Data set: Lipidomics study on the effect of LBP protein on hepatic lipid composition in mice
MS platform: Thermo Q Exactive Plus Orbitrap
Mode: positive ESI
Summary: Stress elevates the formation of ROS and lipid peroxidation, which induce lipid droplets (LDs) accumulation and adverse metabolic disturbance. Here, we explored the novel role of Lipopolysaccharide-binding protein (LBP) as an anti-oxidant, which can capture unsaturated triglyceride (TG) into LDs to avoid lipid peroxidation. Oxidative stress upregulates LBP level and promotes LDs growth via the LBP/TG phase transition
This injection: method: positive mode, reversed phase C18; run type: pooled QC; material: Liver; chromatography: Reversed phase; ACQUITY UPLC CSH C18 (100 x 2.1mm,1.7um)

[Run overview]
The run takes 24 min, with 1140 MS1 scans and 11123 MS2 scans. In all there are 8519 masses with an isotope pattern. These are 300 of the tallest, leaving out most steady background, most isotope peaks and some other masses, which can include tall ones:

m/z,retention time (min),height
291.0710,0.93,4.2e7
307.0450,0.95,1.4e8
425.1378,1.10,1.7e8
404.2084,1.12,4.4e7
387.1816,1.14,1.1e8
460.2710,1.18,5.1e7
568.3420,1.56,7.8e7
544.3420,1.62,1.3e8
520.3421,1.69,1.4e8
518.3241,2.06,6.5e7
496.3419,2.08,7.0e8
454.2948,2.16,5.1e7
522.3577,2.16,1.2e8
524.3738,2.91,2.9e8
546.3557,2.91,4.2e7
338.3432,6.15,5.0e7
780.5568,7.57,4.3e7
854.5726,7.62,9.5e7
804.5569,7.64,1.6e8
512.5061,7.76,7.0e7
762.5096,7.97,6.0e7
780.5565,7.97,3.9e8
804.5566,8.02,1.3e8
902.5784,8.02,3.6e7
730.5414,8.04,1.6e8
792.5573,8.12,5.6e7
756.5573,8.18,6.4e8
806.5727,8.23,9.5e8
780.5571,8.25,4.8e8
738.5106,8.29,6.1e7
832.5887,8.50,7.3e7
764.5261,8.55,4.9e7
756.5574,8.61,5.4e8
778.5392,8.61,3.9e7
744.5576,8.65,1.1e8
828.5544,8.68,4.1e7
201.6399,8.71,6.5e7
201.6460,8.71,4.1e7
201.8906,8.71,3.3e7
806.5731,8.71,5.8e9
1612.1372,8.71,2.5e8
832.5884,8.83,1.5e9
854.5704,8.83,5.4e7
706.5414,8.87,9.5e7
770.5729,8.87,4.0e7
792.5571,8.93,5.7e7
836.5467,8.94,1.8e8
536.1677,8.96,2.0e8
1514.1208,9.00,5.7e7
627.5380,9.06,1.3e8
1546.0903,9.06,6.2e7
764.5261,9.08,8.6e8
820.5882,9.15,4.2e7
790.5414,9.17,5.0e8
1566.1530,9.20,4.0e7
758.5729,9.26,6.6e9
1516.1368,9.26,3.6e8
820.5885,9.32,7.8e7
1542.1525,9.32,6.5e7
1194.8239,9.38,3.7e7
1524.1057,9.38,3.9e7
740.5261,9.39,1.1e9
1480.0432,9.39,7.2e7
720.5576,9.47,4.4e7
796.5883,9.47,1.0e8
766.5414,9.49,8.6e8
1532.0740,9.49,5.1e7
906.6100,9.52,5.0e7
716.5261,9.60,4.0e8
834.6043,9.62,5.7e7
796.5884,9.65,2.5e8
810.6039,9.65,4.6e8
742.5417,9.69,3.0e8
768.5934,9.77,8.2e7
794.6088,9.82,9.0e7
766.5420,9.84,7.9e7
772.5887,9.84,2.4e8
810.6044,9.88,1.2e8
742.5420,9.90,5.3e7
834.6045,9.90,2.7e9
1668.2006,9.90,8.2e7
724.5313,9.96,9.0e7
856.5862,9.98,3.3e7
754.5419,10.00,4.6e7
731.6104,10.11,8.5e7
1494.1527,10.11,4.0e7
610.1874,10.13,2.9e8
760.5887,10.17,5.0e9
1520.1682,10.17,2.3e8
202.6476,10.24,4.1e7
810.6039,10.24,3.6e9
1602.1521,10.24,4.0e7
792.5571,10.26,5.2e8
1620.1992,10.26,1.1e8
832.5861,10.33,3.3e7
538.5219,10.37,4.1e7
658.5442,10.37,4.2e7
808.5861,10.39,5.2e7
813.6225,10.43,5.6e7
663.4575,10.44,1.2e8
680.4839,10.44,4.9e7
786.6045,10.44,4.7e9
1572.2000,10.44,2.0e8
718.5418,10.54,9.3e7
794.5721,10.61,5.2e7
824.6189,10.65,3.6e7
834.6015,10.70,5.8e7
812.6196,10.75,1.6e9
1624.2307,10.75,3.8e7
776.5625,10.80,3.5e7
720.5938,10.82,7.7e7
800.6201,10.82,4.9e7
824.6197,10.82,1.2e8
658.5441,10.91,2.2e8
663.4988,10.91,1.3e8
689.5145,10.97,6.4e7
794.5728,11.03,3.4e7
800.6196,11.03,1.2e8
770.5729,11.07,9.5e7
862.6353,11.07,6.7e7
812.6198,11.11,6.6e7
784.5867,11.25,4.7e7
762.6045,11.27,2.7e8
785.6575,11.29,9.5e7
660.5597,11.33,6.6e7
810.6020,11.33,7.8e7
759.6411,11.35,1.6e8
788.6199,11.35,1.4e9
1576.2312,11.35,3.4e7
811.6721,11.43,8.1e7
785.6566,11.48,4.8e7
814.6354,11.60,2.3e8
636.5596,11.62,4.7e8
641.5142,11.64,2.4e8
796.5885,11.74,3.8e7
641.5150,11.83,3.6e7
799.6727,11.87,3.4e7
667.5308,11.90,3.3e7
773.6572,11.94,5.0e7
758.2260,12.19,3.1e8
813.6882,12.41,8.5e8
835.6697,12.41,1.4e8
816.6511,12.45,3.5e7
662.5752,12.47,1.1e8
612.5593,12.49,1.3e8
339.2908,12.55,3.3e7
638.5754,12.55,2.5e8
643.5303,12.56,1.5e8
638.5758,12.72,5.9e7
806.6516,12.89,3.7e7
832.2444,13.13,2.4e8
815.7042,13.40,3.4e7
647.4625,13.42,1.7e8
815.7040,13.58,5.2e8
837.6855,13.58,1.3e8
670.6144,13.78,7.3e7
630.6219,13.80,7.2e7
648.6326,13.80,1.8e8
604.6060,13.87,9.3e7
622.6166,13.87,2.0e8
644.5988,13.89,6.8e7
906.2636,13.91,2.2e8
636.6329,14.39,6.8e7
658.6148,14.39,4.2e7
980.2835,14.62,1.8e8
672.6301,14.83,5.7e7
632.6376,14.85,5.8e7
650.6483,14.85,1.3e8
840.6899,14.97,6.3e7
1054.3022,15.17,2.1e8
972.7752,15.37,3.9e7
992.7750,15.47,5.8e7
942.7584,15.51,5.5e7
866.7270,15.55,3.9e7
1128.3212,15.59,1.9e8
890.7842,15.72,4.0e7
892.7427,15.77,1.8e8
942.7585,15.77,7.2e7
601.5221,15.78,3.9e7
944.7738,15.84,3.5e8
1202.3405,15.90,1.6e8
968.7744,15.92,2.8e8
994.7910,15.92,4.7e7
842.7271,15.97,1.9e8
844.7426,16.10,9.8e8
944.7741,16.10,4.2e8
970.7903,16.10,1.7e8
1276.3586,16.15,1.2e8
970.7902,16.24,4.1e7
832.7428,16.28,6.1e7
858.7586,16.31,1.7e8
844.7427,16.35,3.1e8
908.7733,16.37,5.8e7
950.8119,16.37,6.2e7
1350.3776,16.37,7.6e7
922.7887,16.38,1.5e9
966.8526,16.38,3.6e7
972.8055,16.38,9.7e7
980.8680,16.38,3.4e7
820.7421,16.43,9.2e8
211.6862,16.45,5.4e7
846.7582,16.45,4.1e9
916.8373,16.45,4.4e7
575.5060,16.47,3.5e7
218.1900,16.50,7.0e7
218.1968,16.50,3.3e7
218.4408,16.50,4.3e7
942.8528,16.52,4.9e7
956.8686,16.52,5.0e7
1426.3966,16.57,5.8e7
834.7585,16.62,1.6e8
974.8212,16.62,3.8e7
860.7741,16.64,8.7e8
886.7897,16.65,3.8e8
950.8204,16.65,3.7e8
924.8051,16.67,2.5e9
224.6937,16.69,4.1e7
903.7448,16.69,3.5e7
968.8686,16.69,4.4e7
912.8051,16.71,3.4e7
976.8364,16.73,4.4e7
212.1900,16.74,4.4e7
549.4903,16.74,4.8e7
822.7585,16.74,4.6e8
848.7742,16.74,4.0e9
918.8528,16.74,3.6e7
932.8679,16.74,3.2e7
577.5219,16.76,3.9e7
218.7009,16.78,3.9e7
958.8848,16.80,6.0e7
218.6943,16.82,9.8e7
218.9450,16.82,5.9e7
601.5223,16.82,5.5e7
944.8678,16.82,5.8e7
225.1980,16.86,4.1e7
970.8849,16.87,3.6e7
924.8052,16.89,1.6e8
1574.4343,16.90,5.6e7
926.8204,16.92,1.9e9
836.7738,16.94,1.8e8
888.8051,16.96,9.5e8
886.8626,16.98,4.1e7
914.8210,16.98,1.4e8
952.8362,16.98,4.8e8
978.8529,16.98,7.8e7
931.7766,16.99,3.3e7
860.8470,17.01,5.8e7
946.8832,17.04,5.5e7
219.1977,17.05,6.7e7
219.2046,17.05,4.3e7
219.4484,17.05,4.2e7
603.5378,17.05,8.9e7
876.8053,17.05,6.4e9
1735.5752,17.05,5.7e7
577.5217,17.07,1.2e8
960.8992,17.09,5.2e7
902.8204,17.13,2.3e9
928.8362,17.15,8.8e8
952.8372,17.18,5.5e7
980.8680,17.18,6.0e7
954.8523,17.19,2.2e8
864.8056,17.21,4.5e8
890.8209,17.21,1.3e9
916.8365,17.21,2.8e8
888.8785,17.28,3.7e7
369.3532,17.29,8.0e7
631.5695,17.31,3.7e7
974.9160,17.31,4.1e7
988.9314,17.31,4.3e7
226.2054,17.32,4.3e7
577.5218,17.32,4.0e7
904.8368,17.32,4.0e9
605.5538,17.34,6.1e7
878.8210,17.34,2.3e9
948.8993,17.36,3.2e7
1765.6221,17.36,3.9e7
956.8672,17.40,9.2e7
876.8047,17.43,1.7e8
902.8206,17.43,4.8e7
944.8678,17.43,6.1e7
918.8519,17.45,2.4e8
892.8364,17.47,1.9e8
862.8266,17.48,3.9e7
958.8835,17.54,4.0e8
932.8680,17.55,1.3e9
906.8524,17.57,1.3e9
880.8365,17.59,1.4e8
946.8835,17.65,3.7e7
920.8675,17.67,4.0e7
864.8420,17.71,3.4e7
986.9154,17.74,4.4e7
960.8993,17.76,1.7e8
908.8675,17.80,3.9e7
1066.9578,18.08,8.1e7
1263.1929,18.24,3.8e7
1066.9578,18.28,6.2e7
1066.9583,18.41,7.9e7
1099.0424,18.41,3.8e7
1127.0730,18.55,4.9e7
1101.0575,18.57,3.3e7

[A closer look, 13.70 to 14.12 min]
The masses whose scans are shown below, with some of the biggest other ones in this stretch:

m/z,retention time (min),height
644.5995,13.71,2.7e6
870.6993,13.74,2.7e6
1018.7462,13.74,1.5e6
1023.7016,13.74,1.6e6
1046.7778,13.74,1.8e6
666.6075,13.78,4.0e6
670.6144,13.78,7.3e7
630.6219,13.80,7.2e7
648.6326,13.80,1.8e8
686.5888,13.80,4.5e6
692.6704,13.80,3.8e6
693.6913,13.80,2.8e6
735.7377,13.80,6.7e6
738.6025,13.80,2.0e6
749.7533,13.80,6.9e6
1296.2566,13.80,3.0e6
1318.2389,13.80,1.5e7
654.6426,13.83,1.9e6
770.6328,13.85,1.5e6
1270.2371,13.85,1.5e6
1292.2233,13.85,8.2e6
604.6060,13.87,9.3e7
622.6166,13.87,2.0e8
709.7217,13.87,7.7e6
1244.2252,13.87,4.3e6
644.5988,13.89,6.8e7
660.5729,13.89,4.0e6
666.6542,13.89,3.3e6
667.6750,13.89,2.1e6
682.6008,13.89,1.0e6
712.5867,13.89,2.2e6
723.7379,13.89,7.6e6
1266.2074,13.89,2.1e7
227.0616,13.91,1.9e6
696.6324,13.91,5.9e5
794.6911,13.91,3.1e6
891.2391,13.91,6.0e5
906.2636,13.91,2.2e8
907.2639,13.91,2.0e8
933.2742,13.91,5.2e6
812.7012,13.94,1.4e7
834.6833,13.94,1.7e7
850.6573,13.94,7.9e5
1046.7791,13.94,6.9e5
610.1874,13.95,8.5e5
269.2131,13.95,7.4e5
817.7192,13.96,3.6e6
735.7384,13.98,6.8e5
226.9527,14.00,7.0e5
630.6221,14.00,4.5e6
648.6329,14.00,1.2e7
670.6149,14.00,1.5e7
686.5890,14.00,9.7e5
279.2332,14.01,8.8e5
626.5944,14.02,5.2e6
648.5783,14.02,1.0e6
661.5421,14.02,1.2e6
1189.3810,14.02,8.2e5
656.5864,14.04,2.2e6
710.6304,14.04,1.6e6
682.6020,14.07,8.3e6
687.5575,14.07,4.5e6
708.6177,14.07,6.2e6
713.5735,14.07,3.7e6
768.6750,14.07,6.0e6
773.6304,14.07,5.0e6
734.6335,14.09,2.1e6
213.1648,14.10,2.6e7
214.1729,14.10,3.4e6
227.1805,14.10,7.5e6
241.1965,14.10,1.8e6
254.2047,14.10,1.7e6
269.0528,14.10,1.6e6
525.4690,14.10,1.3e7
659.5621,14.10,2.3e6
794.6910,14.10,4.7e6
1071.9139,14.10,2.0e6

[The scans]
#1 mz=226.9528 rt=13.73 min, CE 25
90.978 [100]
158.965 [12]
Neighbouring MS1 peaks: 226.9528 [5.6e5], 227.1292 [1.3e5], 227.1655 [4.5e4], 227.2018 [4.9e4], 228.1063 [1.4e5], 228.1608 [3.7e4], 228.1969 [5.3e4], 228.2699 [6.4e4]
Reads as salt cluster ion. (p = 0.97)

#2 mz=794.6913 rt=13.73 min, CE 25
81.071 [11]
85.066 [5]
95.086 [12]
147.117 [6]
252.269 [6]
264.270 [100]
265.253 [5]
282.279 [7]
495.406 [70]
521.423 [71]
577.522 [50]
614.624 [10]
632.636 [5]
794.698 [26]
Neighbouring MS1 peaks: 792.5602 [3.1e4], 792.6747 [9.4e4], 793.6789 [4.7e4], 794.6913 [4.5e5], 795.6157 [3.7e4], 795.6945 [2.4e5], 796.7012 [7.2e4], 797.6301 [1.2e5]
Probably HexCer 42:1;O2, C48H93NO8, as [M+H-H2O]+. (p = 0.76).
Peaks: 81.071 C6H9+; 85.066 C5H9O+; 95.086 C7H11+; 147.117 C11H15+; 264.270 C18H34N+; 521.423 C32H57O5+; 577.522 C37H69O4+; 794.698 C48H92NO7+ precursor

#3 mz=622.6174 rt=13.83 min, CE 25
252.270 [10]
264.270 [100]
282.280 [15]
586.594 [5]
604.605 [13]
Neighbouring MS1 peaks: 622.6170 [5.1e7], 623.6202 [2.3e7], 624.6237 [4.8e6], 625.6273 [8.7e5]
Fragments are those of a ceramide. Mass fits Cer 18:1;O2/22:0, C40H79NO3, as [M+H]+. Double-bond positions are not determined.
Peaks: 252.270 C17H34N+

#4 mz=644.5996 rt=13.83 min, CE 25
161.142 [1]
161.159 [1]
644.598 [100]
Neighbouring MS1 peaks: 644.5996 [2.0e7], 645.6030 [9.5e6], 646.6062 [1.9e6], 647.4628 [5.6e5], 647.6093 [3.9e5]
Comes out with scan 3, and together they fit one molecule, C40H79NO3, as [M+H]+ there and [M+Na]+ here. Lipid Cer 40:1;O2 (C40H79NO3, [M+Na]+); chains and positions are not fixed. Another ion of the same compound would help confirm this. (p = 0.91)

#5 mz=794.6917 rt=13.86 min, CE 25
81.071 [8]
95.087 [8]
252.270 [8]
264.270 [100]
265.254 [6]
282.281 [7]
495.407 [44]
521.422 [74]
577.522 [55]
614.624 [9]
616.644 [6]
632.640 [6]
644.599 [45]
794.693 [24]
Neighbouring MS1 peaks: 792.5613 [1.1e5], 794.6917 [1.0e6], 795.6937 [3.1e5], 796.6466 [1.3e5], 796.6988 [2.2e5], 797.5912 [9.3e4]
Best ion formula, uncertain: C48H92NO7+.

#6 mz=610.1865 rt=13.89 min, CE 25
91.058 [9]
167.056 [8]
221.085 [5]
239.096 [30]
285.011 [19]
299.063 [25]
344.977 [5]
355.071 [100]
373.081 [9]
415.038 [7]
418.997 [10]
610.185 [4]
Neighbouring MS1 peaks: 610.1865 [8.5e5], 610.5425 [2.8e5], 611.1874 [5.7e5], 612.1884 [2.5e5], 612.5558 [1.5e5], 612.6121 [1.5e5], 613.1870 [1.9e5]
Reads as siloxane background ion. (p = 0.95)

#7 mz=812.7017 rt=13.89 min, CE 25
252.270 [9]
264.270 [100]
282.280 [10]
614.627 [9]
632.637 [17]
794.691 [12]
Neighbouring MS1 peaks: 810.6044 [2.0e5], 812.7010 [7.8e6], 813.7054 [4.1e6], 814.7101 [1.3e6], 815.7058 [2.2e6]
HexCer 18:1;O2/24:0, C48H93NO8, [M+H]+; hexosylceramide by its class-specific fragments. Double-bond positions are not determined.
Peaks: 252.270 C17H34N+; 282.280 C18H36NO+; 614.627 C42H80NO+; 632.637 C42H82NO2+; 794.691 C48H92NO7+ (H2O lost)

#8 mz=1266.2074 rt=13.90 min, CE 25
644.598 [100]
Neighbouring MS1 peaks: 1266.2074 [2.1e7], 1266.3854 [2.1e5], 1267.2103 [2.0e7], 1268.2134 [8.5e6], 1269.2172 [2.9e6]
Appears at about the same time as scan 3, and together they fit one molecule, C40H79NO3, as [M+H]+ there and [2M+Na]+ here. The ion is then C80H158N2NaO6+.

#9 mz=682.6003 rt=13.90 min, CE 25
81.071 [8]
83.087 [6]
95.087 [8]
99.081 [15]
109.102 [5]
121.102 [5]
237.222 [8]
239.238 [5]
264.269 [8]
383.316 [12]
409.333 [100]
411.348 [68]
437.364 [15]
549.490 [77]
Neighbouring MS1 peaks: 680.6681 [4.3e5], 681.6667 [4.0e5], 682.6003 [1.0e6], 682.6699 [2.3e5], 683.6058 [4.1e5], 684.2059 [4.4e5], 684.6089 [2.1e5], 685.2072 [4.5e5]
triacylglycerol; TG 38:1; C41H76O6; [M+NH4]+.
Peaks: 81.071 C6H9+; 83.087 C6H11+; 95.087 C7H11+; 99.081 C6H11O+; 109.102 C8H13+; 121.102 C9H13+; 237.222 C16H29O+; 239.238 C16H31O+

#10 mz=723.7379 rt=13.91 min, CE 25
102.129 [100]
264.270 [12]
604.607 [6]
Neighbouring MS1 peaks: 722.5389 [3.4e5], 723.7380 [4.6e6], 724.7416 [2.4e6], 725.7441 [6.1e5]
Low-mass fragments fit 102.129 C6H16N+. Formula candidates: C46H95N2O3+, score 0.77. Top candidate: [M+H]+ of C46H94N2O3. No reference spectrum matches.

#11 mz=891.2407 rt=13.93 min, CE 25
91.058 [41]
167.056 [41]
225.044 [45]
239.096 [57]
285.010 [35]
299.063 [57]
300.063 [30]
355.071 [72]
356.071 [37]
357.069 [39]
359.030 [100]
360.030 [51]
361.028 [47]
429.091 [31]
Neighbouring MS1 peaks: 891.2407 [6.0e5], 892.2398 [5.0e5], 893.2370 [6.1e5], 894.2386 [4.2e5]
Reads as siloxane background ion. (p = 0.95)

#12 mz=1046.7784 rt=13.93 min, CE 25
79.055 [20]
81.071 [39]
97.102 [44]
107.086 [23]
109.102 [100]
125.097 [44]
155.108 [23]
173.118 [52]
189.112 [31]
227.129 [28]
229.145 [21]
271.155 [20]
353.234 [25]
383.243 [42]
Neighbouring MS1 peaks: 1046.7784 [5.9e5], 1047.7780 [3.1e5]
Low-mass fragments fit 155.108 C9H15O2+, 125.097 C8H13O+, 109.102 C8H13+, 107.086 C8H11+, 97.102 C7H13+, 81.071 C6H9+, 79.055 C6H7+. Formula: undetermined. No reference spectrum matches.

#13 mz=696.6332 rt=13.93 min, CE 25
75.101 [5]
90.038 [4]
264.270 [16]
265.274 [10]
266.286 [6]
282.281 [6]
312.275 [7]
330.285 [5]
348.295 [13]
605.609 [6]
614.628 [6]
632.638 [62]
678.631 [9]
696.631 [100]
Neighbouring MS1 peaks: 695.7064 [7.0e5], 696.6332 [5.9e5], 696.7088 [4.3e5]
Best ion formula, uncertain: C46H82NO3+.

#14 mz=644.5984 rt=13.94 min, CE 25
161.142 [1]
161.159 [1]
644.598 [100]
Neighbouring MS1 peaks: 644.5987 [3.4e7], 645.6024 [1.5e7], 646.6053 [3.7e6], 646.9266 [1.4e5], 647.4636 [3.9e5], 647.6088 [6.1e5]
Comes out with scan 3, and the two masses fit one molecule, C40H79NO3, as [M+H]+ there and [M+Na]+ here. Tentatively the lipid Cer 40:1;O2 (C40H79NO3, [M+Na]+). Another ion of the same compound would help confirm this. (p = 0.51)

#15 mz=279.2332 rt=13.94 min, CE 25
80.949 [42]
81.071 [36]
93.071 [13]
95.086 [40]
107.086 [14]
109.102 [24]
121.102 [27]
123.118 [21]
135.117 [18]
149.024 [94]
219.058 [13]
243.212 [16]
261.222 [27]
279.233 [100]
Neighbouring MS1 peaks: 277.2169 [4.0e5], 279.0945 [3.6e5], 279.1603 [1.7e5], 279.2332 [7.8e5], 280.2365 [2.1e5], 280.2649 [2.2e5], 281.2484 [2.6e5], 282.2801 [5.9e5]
Ion formula C18H31O2+; adduct and structure open. (p = 1.00). Likely class: Fatty Acyls.
Peaks: 81.071 C6H9+; 93.071 C7H9+; 95.086 C7H11+; 107.086 C8H11+; 109.102 C8H13+; 121.102 C9H13+; 123.118 C9H15+; 135.117 C10H15+; 243.212 C18H27+ (2 H2O lost); 279.233 C18H31O2+ precursor

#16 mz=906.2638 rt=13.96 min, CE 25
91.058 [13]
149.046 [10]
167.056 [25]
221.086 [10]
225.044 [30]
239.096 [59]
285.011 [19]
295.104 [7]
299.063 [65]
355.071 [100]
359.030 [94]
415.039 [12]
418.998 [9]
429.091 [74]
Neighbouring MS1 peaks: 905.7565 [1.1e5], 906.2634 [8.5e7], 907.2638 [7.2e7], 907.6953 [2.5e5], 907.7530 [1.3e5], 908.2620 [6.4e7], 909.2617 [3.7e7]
Reads as siloxane background ion. (p = 0.95)

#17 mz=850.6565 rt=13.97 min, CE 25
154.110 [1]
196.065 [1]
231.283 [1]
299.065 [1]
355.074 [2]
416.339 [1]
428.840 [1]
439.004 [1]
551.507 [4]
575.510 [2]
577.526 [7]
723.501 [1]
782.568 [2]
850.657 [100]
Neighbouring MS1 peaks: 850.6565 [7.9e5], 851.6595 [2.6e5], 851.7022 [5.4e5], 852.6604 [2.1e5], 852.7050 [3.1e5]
Elutes with scan 7, and the two masses fit one molecule, C48H93NO8, as [M+H]+ there and [M+K]+ here. Probably HexCer 42:1;O2, C48H93NO8, as [M+K]+. Another ion of the same compound would help confirm this. (p = 0.89).
Peaks: 416.339 C23H46NO5+; 551.507 C35H67O4+; 575.510 C37H67O4+; 577.526 C37H69O4+; 850.657 C48H93KNO8+ precursor

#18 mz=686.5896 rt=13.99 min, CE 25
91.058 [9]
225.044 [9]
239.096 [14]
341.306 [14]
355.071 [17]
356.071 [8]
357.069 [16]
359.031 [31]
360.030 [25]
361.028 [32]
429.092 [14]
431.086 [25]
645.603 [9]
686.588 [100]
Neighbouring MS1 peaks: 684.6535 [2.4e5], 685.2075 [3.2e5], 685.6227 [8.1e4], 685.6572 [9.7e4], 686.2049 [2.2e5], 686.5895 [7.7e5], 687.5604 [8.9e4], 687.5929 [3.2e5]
Best ion formula, uncertain: C42H81KNO3+. Another ion of the same compound would help confirm this.

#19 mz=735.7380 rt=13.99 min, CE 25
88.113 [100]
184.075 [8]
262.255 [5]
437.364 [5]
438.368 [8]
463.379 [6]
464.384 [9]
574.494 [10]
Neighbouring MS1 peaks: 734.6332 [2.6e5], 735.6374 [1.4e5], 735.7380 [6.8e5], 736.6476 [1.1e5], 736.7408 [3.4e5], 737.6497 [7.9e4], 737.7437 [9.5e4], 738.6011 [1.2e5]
Low-mass fragments fit 88.113 C5H14N+. Formula candidates: C47H95N2O3+, score 0.32. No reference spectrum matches.

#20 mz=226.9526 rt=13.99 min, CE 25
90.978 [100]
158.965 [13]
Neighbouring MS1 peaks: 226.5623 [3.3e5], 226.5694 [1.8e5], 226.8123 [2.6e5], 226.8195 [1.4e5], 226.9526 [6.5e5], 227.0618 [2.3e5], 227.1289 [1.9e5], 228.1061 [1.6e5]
Reads as salt cluster ion. (p = 0.97) The spectrum may be mixed.

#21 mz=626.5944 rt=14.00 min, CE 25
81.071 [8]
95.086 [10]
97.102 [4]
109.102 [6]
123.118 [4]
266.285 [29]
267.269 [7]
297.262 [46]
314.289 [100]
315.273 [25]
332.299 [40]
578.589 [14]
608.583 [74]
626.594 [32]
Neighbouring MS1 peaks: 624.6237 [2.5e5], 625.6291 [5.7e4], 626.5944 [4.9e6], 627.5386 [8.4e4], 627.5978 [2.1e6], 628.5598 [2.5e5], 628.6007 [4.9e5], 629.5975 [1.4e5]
C39H80NO2S+; most likely C39H79NO2S as [M+H]+. No structure assigned.

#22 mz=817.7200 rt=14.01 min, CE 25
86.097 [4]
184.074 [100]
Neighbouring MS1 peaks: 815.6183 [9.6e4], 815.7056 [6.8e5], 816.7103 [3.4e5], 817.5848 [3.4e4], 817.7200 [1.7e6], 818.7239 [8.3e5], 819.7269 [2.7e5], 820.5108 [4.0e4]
C47H98N2O6P+; most likely C47H97N2O6P as [M+H]+. No structure assigned. (p = 0.89).
Peaks: 86.097 C5H12N+; 184.074 C5H15NO4P+

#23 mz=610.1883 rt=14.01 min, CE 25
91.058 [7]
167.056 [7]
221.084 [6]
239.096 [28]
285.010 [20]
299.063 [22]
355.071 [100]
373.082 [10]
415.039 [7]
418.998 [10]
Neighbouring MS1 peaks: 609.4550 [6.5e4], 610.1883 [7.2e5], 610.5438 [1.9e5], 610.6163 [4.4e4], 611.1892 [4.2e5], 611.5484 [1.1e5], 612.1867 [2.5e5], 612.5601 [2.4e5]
Reads as siloxane background ion. (p = 0.95)

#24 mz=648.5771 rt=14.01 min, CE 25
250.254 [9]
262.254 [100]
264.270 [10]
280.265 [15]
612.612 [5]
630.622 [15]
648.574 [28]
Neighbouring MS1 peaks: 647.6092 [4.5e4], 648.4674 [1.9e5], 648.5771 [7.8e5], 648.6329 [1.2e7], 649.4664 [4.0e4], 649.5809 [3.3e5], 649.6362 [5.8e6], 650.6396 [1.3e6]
Appears at about the same time as scan 21, and the two masses fit one molecule, C39H79NO2S, as [M+H]+ there and [M+Na]+ here. So this ion is probably C39H79NNaO2S+.

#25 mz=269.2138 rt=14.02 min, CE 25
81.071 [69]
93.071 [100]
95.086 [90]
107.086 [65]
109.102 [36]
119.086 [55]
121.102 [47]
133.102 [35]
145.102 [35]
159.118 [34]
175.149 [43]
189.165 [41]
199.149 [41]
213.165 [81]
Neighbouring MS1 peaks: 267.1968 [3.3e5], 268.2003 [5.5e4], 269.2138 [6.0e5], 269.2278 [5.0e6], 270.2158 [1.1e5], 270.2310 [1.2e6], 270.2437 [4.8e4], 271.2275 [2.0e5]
Best ion formula, uncertain: C16H29O3+. (p = 0.79) The spectrum may be mixed.
Peaks: 81.071 C6H9+; 93.071 C7H9+; 95.086 C7H11+; 107.086 C8H11+; 109.102 C8H13+; 119.086 C9H11+; 121.102 C9H13+; 133.102 C10H13+; 145.102 C11H13+; 175.149 C13H19+; 189.165 C14H21+; 199.149 C15H19+

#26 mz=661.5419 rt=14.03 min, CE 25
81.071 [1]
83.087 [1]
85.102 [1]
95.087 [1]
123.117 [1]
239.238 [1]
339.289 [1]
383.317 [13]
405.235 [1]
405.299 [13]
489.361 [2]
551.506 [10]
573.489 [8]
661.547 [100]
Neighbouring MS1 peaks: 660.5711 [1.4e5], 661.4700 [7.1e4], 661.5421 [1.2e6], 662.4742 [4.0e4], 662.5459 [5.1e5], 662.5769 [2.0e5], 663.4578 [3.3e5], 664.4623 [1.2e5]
C39H74NaO6+; most likely C39H74O6 as [M+Na]+. No structure assigned. (p = 0.97).
Peaks: 81.071 C6H9+; 83.087 C6H11+; 85.102 C6H13+; 95.087 C7H11+; 123.117 C9H15+; 339.289 C19H40NaO3+; 383.317 C21H44NaO4+; 489.361 C28H50NaO5+; 551.506 C33H68NaO4+; 573.489 C35H66NaO4+ (C4H8O2 lost); 661.547 C39H74NaO6+ precursor

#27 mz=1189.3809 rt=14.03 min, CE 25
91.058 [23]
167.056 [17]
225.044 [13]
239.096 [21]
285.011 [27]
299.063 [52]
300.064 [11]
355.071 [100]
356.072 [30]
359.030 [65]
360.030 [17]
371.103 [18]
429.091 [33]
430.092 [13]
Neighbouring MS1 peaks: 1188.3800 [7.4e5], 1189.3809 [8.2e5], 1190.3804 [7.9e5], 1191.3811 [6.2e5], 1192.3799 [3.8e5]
Reads as siloxane background ion. (p = 0.95)

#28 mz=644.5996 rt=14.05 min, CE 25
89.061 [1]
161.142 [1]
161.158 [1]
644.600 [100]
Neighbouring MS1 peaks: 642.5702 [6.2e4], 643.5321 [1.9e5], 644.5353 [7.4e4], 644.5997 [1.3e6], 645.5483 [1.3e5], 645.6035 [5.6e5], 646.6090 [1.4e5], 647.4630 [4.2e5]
This mass peaks at the same time as that of scan 3, and the two masses fit one molecule, C40H79NO3, as [M+H]+ there and [M+Na]+ here. Tentatively the lipid Cer 40:1;O2 (C40H79NO3, [M+Na]+). A better scan would help confirm this. (p = 0.68)

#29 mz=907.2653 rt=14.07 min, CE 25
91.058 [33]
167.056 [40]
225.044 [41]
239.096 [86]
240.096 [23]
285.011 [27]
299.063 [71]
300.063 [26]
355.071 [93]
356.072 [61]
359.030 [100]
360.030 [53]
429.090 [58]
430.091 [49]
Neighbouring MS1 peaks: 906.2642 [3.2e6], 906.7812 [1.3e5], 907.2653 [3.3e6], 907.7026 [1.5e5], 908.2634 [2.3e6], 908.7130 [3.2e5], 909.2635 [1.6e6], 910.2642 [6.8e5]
Reads as siloxane background ion. (p = 0.95)

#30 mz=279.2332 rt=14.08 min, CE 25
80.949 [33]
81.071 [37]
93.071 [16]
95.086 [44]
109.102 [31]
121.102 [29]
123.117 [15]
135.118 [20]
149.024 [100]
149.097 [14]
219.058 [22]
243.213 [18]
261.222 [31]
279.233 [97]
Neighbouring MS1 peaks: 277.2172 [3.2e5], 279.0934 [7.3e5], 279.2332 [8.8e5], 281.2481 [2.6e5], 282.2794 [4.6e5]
Ion formula C18H31O2+; adduct and structure open. (p = 1.00).
Peaks: 81.071 C6H9+; 93.071 C7H9+; 95.086 C7H11+; 109.102 C8H13+; 121.102 C9H13+; 123.117 C9H15+; 135.118 C10H15+; 149.097 C10H13O+; 243.213 C18H27+ (2 H2O lost); 279.233 C18H31O2+ precursor

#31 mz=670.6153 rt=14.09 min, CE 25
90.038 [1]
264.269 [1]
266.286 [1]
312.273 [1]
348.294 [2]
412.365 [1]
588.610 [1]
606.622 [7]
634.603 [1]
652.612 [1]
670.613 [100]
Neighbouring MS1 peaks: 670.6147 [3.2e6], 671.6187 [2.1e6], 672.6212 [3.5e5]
Elutes with scan 18, and together they fit one molecule, C42H81NO3, as [M+K]+ there and [M+Na]+ here. Probably Cer 42:2;O2, C42H81NO3, as [M+Na]+. Another ion of the same compound would help confirm this. (p = 0.87).
Peaks: 264.269 C16H35NNa+; 266.286 C18H36N+; 348.294 C22H38NO2+; 606.622 C40H80NO2+ (C2HNaO lost); 670.613 C42H81NNaO3+ precursor

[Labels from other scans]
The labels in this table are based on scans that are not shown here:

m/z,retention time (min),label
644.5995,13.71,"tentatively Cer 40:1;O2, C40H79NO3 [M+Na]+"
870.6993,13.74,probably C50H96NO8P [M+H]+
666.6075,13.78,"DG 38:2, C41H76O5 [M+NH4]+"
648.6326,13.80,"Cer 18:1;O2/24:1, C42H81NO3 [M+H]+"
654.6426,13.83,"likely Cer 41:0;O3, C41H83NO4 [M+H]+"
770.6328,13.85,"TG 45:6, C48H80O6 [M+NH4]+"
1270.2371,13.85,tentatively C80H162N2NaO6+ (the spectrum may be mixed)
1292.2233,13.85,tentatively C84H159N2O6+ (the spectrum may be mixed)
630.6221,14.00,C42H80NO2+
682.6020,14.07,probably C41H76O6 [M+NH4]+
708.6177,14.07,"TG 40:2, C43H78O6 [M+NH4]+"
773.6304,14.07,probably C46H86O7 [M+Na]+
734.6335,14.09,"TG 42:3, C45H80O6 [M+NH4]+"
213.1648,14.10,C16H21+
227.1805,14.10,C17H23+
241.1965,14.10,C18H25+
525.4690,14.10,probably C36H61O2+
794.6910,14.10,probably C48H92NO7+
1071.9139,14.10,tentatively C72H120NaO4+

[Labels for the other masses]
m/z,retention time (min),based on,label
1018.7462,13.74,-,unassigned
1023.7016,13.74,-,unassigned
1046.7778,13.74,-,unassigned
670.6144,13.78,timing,probably [M+Na]+ of the molecule that gives 648.6326 (Cer 18:1;O2/24:1)
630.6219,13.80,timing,probably [M+H-H2O]+ of the molecule that gives 648.6326 (Cer 18:1;O2/24:1)
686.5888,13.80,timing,probably [M+K]+ of the molecule that gives 648.6326 (Cer 18:1;O2/24:1)
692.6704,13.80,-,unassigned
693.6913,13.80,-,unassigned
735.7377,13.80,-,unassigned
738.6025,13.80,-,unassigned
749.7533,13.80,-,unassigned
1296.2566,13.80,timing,probably [2M+H]+ of the molecule that gives 648.6326 (Cer 18:1;O2/24:1)
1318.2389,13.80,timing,probably [2M+Na]+ of the molecule that gives 648.6326 (Cer 18:1;O2/24:1)
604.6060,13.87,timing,probably [M+H-H2O]+ of the molecule that gives 622.6166 (Cer 18:1;O2/22:0)
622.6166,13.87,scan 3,"Cer 18:1;O2/22:0, C40H79NO3 [M+H]+"
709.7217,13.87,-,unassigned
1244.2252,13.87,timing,probably [2M+H]+ of the molecule that gives 622.6166 (Cer 18:1;O2/22:0)
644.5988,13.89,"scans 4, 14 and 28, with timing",probably [M+Na]+ of the molecule that gives 622.6166 (Cer 18:1;O2/22:0)
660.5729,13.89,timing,probably [M+K]+ of the molecule that gives 622.6166 (Cer 18:1;O2/22:0)
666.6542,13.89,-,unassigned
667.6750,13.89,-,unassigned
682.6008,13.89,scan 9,"TG 38:1, C41H76O6 [M+NH4]+"
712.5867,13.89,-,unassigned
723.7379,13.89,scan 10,unassigned
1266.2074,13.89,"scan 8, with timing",probably [2M+Na]+ of the molecule that gives 622.6166 (Cer 18:1;O2/22:0)
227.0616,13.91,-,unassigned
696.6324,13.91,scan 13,tentatively C46H82NO3+
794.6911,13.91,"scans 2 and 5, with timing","likely HexCer 42:1;O2, C48H93NO8 [M+H-H2O]+, though it may just be an in-source fragment of the molecule that gives 812.7012 (HexCer 18:1;O2/24:0)"
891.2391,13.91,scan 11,probably a siloxane background ion
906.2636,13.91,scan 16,probably a siloxane background ion
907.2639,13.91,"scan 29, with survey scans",probably an isotope peak of 906.2636
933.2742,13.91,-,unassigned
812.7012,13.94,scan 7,"HexCer 18:1;O2/24:0, C48H93NO8 [M+H]+"
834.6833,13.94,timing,probably [M+Na]+ of the molecule that gives 812.7012 (HexCer 18:1;O2/24:0)
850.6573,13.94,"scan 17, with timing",probably [M+K]+ of the molecule that gives 812.7012 (HexCer 18:1;O2/24:0)
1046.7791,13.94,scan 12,unassigned
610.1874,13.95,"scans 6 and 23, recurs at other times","probably a siloxane background ion (perhaps background, or a peak's tail)"
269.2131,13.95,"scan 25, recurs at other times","tentatively C16H29O3+ (the spectrum may be mixed) (perhaps background, or a peak's tail)"
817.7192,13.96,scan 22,probably C47H97N2O6P [M+H]+
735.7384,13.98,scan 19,unassigned
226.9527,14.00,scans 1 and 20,probably a salt cluster ion
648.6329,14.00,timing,probably [M+H]+ of the molecule that gives 670.6149 (likely Cer 42:2;O2)
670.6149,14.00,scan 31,"likely Cer 42:2;O2, C42H81NO3 [M+Na]+"
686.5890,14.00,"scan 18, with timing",probably [M+K]+ of the molecule that gives 670.6149 (likely Cer 42:2;O2)
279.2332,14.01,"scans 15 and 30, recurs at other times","C18H31O2+ (perhaps background, or a peak's tail)"
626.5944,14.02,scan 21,probably C39H79NO2S [M+H]+
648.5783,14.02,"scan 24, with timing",probably [M+Na]+ of the molecule that gives 626.5944 (C39H79NO2S)
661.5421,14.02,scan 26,probably C39H74O6 [M+Na]+
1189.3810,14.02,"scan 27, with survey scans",probably an isotope peak of 1188.3801
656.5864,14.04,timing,probably [M+NH4]+ of the molecule that gives 661.5421 (C39H74O6)
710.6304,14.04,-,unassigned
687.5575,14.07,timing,probably [M+Na]+ of the molecule that gives 682.6020 (C41H76O6)
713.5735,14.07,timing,probably [M+Na]+ of the molecule that gives 708.6177 (TG 40:2)
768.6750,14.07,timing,probably [M+NH4]+ of the molecule that gives 773.6304 (C46H86O7)
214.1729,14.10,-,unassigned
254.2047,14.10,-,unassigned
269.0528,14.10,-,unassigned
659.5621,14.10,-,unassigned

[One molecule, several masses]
- At 13.80 min, 6 masses probably come from one molecule, Cer 18:1;O2/24:1 (C42H81NO3): 648.6326 [M+H]+, 670.6144 [M+Na]+, 686.5888 [M+K]+, 630.6219 [M+H-H2O]+, 1296.2566 [2M+H]+ and 1318.2389 [2M+Na]+.
- At 13.87 min, 6 masses probably come from one molecule, Cer 18:1;O2/22:0 (C40H79NO3): 622.6166 [M+H]+, 644.5988 [M+Na]+, 660.5729 [M+K]+, 604.6060 [M+H-H2O]+, 1244.2252 [2M+H]+ and 1266.2074 [2M+Na]+.
- At 13.94 min, 3 masses probably come from one molecule, HexCer 18:1;O2/24:0 (C48H93NO8): 812.7012 [M+H]+, 834.6833 [M+Na]+ and 850.6573 [M+K]+.
- At 14.00 min, 3 masses probably come from one molecule, likely Cer 42:2;O2 (C42H81NO3): 670.6149 [M+Na]+, 648.6329 [M+H]+ and 686.5890 [M+K]+.
- At 14.02 min, 2 masses probably come from one molecule, C39H79NO2S: 626.5944 [M+H]+ and 648.5783 [M+Na]+.
- At 14.02 min, 2 masses probably come from one molecule, C39H74O6: 661.5421 [M+Na]+ and 656.5864 [M+NH4]+.
- At 14.07 min, 2 masses probably come from one molecule, TG 40:2 (C43H78O6): 708.6177 [M+NH4]+ and 713.5735 [M+Na]+.
- At 14.07 min, 2 masses probably come from one molecule, C41H76O6: 682.6020 [M+NH4]+ and 687.5575 [M+Na]+.
- At 14.07 min, 2 masses probably come from one molecule, C46H86O7: 773.6304 [M+Na]+ and 768.6750 [M+NH4]+.